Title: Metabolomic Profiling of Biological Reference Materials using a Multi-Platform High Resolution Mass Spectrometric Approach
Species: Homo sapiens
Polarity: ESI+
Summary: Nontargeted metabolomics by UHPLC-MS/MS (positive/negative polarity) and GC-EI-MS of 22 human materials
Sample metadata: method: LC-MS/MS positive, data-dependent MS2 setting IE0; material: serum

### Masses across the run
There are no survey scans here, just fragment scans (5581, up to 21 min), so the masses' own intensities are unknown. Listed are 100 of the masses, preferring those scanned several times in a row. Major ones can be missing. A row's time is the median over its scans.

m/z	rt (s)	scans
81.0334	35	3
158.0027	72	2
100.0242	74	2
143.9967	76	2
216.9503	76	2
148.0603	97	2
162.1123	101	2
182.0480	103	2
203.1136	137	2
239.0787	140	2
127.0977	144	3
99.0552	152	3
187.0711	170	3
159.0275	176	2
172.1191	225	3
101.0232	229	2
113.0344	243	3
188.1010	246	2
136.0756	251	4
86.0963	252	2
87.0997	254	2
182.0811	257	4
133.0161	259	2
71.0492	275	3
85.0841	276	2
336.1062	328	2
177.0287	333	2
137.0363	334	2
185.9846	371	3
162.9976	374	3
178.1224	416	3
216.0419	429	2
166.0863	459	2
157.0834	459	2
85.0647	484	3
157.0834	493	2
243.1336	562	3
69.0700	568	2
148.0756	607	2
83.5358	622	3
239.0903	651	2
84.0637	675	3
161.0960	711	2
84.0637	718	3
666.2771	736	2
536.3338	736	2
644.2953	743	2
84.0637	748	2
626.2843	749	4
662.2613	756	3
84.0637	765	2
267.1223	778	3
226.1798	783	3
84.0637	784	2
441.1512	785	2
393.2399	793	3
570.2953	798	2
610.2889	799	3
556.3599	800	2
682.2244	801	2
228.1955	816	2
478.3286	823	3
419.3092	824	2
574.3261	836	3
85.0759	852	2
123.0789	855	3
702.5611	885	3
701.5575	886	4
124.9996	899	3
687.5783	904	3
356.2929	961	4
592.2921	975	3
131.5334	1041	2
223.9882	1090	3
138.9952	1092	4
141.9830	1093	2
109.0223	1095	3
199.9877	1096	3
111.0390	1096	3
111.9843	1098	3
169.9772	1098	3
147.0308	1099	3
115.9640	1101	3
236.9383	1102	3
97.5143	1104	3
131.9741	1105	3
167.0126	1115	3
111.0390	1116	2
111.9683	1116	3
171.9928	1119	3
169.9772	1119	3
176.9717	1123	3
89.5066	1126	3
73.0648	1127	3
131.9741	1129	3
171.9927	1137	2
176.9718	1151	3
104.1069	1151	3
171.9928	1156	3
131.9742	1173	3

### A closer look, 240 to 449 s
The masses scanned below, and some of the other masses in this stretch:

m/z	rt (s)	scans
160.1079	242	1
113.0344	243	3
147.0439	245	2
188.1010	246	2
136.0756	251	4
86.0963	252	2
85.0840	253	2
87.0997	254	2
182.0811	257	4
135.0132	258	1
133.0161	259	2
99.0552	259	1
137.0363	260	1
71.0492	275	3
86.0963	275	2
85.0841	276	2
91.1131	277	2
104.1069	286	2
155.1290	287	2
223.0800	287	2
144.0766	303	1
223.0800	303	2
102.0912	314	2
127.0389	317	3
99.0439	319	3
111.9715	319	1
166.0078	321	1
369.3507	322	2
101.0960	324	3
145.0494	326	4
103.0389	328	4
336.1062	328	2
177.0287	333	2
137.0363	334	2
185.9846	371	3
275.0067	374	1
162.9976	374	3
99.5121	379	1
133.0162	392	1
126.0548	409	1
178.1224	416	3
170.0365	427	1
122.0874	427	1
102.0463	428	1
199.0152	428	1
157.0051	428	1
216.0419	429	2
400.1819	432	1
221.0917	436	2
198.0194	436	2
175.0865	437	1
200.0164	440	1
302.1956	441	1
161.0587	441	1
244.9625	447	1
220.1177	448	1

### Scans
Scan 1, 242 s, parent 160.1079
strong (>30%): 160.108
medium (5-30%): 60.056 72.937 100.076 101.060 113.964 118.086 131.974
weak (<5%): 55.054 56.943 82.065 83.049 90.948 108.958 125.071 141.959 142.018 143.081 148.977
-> Ion C6H14N3O2+, likely [M+H]+ of C6H13N3O2; structure open.
Ranked candidates for C6H13N3O2 [M+H]+: 0.49 delta-guanidinovaleric acid, N=C(N)NCCCCC(=O)O; 0.51 none of these
Peak assignments: 160.108 C6H14N3O2+ (precursor); 143.081 C6H11N2O2+ loss of NH3; 118.086 C5H12NO2+ loss of CH2N2; 101.060 C5H9O2+ loss of CH5N3; 100.076 C5H10NO+ loss of CH4N2O; 82.065 C5H8N+ loss of CH6N2O2; 55.054 C4H7+ loss of C2H7N3O2

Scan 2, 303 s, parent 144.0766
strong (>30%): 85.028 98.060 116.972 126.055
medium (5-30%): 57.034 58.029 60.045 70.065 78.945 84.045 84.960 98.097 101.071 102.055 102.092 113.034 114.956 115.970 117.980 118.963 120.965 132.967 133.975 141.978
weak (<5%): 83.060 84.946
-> Tentative composition C5H10N3O2+.
Peak assignments: 113.034 C4H5N2O2+ loss of CH5N; 102.055 C4H8NO2+ loss of CH2N2; 101.071 C4H9N2O+ loss of HNCO; 85.028 C4H5O2+ loss of CH5N3; 84.045 C4H6NO+ loss of CH4N2O; 83.060 C4H7N2+ loss of CH3NO2; 70.065 C4H8N+ loss of CH2N2O2; 60.045 C2H6NO+ loss of C3H4N2O; 58.029 C2H4NO+ loss of C3H6N2O; 57.034 C3H5O+ loss of C2H5N3O

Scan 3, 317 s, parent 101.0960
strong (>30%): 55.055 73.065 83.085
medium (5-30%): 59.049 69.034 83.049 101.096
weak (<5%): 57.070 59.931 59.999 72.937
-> Ion C6H13O+, likely [M+H]+ of C6H12O; structure open.
Peak assignments: 101.096 C6H13O+ (precursor); 83.085 C6H11+ loss of H2O; 73.065 C4H9O+ loss of C2H4; 59.049 C3H7O+ loss of C3H6; 55.055 C4H7+ loss of C2H6O

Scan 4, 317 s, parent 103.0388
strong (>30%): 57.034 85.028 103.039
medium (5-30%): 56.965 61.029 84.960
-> Ion C4H7O3+, likely [M+H]+ of C4H6O3; structure open.
Ranked candidates for C4H6O3 [M+H]+: 0.09 Acetoacetic acid, CC(=O)CC(=O)O; 0.06 O=C1CC(O)CO1; 0.05 3,4-dihydroxybut-3-en-2-one, CC(=O)C(O)=CO; 0.80 none of these
Peak assignments: 103.039 C4H7O3+ (precursor); 85.028 C4H5O2+ loss of H2O; 61.029 C2H5O2+ loss of C2H2O; 57.034 C3H5O+ loss of CH2O2

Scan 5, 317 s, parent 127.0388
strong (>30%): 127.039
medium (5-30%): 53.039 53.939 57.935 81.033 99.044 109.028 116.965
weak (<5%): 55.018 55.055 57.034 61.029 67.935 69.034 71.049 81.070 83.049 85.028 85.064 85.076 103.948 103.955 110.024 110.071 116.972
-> The ion is C6H7O3+.
Peak assignments: 127.039 C6H7O3+ (precursor); 109.028 C6H5O2+ loss of H2O; 99.044 C5H7O2+ loss of CO; 85.028 C4H5O2+ loss of C2H2O; 83.049 C5H7O+ loss of CO2; 81.033 C5H5O+ loss of CH2O2; 71.049 C4H7O+ loss of C2O2; 69.034 C4H5O+ loss of C2H2O2; 61.029 C2H5O2+ loss of C4H2O; 57.034 C3H5O+ loss of C3H2O2; 55.055 C4H7+ loss of C2O3; 55.018 C3H3O+ loss of C3H4O2; 53.039 C4H5+ loss of C2H2O3

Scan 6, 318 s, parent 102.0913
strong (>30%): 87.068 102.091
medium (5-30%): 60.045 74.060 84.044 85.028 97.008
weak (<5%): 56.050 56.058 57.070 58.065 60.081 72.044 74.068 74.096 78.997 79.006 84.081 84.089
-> The ion is C5H12NO+.
Peak assignments: 102.091 C5H12NO+ (precursor); 84.081 C5H10N+ loss of H2O; 74.096 C4H12N+ loss of CO; 74.060 C3H8NO+ loss of C2H4; 72.044 C3H6NO+ loss of C2H6; 60.045 C2H6NO+ loss of C3H6; 58.065 C3H8N+ loss of C2H4O; 56.050 C3H6N+ loss of C2H6O

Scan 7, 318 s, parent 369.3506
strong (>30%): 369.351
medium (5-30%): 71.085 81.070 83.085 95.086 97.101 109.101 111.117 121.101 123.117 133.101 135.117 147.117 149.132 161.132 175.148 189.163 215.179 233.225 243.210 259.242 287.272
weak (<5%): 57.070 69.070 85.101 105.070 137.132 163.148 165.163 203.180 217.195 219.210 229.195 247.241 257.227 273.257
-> The ion is C27H45+. Class: Steroids and steroid derivatives.
Peak assignments: 369.351 C27H45+ (precursor); 287.272 C21H35+ loss of C6H10; 273.257 C20H33+ loss of C7H12; 259.242 C19H31+ loss of C8H14; 257.227 C19H29+ loss of C8H16; 247.241 C18H31+ loss of C9H14; 243.210 C18H27+ loss of C9H18; 229.195 C17H25+ loss of C10H20; 219.210 C16H27+ loss of C11H18; 217.195 C16H25+ loss of C11H20; 215.179 C16H23+ loss of C11H22; 203.180 C15H23+ loss of C12H22; 189.163 C14H21+ loss of C13H24; 175.148 C13H19+ loss of C14H26; 165.163 C12H21+; 163.148 C12H19+; 161.132 C12H17+; 149.132 C11H17+; 147.117 C11H15+; 137.132 C10H17+; 135.117 C10H15+; 133.101 C10H13+; 123.117 C9H15+; 121.101 C9H13+; 111.117 C8H15+; 109.101 C8H13+; 105.070 C8H9+; 97.101 C7H13+; 95.086 C7H11+; 85.101 C6H13+; 83.085 C6H11+; 81.070 C6H9+; 71.085 C5H11+; 69.070 C5H9+; 57.070 C4H9+

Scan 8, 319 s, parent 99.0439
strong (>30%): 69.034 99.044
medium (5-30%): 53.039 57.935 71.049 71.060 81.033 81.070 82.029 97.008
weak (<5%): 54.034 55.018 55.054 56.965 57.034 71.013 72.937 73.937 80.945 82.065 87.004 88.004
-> The ion is C5H7O2+.
Ranked candidates for C5H6O2 [M+H]+: 0.06 Furfuryl alcohol, OCc1ccco1; 0.06 2-oxopent-3-enal, CC=CC(=O)C=O; 0.03 2H-pyran-5-one, O=C1C=CCOC1; 0.85 none of these
Peak assignments: 99.044 C5H7O2+ (precursor); 81.033 C5H5O+ loss of H2O; 71.049 C4H7O+ loss of CO; 69.034 C4H5O+ loss of CH2O; 57.034 C3H5O+ loss of C2H2O; 53.039 C4H5+ loss of CH2O2

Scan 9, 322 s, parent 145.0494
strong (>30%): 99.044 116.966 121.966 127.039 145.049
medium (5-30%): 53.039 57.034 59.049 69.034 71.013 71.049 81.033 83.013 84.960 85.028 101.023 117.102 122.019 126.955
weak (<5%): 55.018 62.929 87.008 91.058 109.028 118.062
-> The ion is C6H9O4+.
Peak assignments: 145.049 C6H9O4+ (precursor); 127.039 C6H7O3+ loss of H2O; 101.023 C4H5O3+ loss of C2H4O; 99.044 C5H7O2+ loss of CH2O2; 87.008 C3H3O3+ loss of C3H6O; 85.028 C4H5O2+ loss of C2H4O2; 83.013 C4H3O2+ loss of C2H6O2; 81.033 C5H5O+ loss of CH2O2 + H2O; 71.049 C4H7O+ loss of C2H2O3; 71.013 C3H3O2+ loss of C3H6O2; 69.034 C4H5O+ loss of C2H4O3; 59.049 C3H7O+ loss of C3H2O3; 57.034 C3H5O+ loss of C3H4O3; 55.018 C3H3O+ loss of C3H6O3; 53.039 C4H5+ loss of C2H4O4

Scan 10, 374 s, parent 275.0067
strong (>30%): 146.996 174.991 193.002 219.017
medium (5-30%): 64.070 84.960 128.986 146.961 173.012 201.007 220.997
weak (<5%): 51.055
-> Reads as metal adduct ion.

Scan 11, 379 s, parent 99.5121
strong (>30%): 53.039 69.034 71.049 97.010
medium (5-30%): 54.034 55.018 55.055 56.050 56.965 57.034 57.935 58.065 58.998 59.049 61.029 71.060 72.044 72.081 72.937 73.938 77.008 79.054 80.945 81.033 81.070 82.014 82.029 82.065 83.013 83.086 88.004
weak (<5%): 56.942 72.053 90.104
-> No formula scored well. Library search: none.

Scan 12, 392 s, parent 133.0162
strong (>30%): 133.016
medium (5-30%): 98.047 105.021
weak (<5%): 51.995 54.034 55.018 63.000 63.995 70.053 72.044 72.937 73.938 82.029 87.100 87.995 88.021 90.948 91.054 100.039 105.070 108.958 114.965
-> Tentative composition C4H6ClN2O+.
Ranked candidates for C4H5ClN2O [M+H]+: 0.20 2-chloro-5-methyl-4H-pyrazol-3-one, CC1=NN(Cl)C(=O)C1; 0.15 1-chloro-5-iminopyrrolidin-2-one, N=C1CCC(=O)N1Cl; 0.65 none of these
Peak assignments: 133.016 C4H6ClN2O+ (precursor); 105.021 C3H6ClN2+ loss of CO; 87.995 C3H3ClN+ loss of CH3NO; 82.029 C4H4NO+ loss of H2ClN; 72.044 C3H6NO+ loss of CClN; 63.995 CH3ClN+ loss of C3H3NO; 55.018 C3H3O+ loss of CH3ClN2; 54.034 C3H4N+ loss of CH2ClNO

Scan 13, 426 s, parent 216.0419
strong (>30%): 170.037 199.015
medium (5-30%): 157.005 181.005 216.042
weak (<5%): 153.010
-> 3-Chlorotyrosine, C9H10ClNO3, [M+H]+, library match (level 2). SMILES NC(Cc1ccc(O)c(Cl)c1)C(=O)O Stereochemistry is not determined. Class: Organic acids and derivatives / Carboxylic acids and derivatives.
Peak assignments: 216.042 C9H11ClNO3+ (precursor); 199.015 C9H8ClO3+ loss of NH3; 181.005 C9H6ClO2+ loss of H2O + NH3; 170.037 C8H9ClNO+ loss of CH2O2; 157.005 C7H6ClO2+ loss of C2H5NO; 153.010 C8H6ClO+ loss of CH5NO2

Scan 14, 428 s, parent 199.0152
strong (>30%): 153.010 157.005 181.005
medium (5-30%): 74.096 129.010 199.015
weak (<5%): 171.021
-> Comes out with scan 13, and the two masses fit one molecule, C9H10ClNO3, as [M+H]+ there and [M+H-NH3]+ here. The ion is then C9H8ClO3+.
Peak assignments: 199.015 C9H8ClO3+ (precursor); 181.005 C9H6ClO2+ loss of H2O; 157.005 C7H6ClO2+ loss of C2H2O; 153.010 C8H6ClO+ loss of CH2O2; 129.010 C6H6ClO+ loss of C3H2O2

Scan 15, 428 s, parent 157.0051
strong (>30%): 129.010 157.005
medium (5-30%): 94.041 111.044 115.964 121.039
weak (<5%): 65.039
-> Ion C7H6ClO2+, likely [M+H]+ of C7H5ClO2; structure open.
Peak assignments: 157.005 C7H6ClO2+ (precursor); 129.010 C6H6ClO+ loss of CO

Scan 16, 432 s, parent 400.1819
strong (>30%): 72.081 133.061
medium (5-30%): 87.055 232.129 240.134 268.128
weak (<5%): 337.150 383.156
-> Ion C16H26N5O7+, likely [M+H]+ of C16H25N5O7; structure open. Class: Polypeptides.
Peak assignments: 337.150 C15H21N4O5+ loss of CH5NO2; 268.128 C12H18N3O4+ loss of C4H8N2O3; 240.134 C11H18N3O3+ loss of C5H8N2O4; 232.129 C9H18N3O4+ loss of C7H8N2O3; 133.061 C4H9N2O3+; 87.055 C3H7N2O+; 72.081 C4H10N+

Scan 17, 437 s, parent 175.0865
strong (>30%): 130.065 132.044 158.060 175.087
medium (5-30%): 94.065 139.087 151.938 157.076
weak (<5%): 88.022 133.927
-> The ion is C10H11N2O+. May be an in-source fragment.
Peak assignments: 175.087 C10H11N2O+ (precursor); 158.060 C10H8NO+ loss of NH3; 157.076 C10H9N2+ loss of H2O; 132.044 C8H6NO+ loss of C2H5N; 130.065 C9H8N+ loss of CH3NO; 94.065 C6H8N+ loss of C4H3NO

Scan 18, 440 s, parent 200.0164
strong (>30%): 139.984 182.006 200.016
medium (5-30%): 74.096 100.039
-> Neutral losses: H2O to 182.006. By mass alone: 100.039 C4H6NO2+. No formula scored well. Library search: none.

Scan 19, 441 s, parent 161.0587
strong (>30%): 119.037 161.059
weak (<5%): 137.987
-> The ion is C5H10ClN4+.
Peak assignments: 161.059 C5H10ClN4+ (precursor); 119.037 C4H8ClN2+ loss of CH2N2

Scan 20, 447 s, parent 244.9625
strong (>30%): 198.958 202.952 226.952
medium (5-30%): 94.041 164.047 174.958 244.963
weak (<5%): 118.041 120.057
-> Reads as inorganic or metal-containing ion.

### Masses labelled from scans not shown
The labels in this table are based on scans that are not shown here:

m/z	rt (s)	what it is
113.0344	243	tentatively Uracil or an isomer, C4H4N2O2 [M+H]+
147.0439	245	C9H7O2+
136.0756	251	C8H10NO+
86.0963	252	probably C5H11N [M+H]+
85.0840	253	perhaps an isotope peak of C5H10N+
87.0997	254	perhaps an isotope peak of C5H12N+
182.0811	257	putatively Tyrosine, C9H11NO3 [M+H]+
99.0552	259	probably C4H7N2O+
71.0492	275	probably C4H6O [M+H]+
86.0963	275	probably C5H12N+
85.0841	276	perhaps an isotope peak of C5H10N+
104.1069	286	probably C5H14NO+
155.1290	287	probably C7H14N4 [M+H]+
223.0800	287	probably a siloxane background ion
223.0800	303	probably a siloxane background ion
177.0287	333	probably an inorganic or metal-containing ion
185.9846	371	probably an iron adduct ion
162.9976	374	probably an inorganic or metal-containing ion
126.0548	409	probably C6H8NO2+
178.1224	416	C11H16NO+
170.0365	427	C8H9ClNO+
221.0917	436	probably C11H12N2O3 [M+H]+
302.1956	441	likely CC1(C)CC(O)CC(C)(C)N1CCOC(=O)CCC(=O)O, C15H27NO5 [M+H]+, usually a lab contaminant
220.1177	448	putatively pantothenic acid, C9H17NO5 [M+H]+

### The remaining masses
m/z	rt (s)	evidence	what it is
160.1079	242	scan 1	probably C6H13N3O2 [M+H]+
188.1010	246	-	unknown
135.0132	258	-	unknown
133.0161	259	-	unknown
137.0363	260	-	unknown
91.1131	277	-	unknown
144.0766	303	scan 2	tentatively C5H10N3O2+
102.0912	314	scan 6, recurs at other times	C5H12NO+ (perhaps background, or a peak's tail)
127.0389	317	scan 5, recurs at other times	C6H7O3+ (perhaps background, or a peak's tail)
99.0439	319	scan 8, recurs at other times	C5H7O2+ (perhaps background, or a peak's tail)
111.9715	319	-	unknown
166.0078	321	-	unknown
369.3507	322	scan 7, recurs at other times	C27H45+ (perhaps background, or a peak's tail)
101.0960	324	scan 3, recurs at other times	probably C6H12O [M+H]+ (perhaps background, or a peak's tail)
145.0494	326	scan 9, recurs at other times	C6H9O4+ (perhaps background, or a peak's tail)
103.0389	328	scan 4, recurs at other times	probably C4H6O3 [M+H]+ (perhaps background, or a peak's tail)
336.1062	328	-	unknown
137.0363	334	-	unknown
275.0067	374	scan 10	probably a metal adduct ion
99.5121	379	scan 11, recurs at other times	unknown (perhaps background, or a peak's tail)
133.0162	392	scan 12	tentatively C4H6ClN2O+
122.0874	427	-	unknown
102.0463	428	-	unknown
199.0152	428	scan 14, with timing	probably [M+H-NH3]+ of the molecule that gives 216.0419 (putatively 3-Chlorotyrosine)
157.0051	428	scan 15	probably C7H5ClO2 [M+H]+
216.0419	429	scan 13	putatively 3-Chlorotyrosine, C9H10ClNO3 [M+H]+
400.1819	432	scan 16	probably C16H25N5O7 [M+H]+
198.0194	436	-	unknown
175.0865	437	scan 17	C10H11N2O+
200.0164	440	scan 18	unknown
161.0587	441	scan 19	C5H10ClN4+
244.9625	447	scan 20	probably an inorganic or metal-containing ion

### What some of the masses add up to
- At 429 s, 2 masses probably come from one molecule, putatively 3-Chlorotyrosine (C9H10ClNO3): 216.0419 [M+H]+ and 199.0152 [M+H-NH3]+.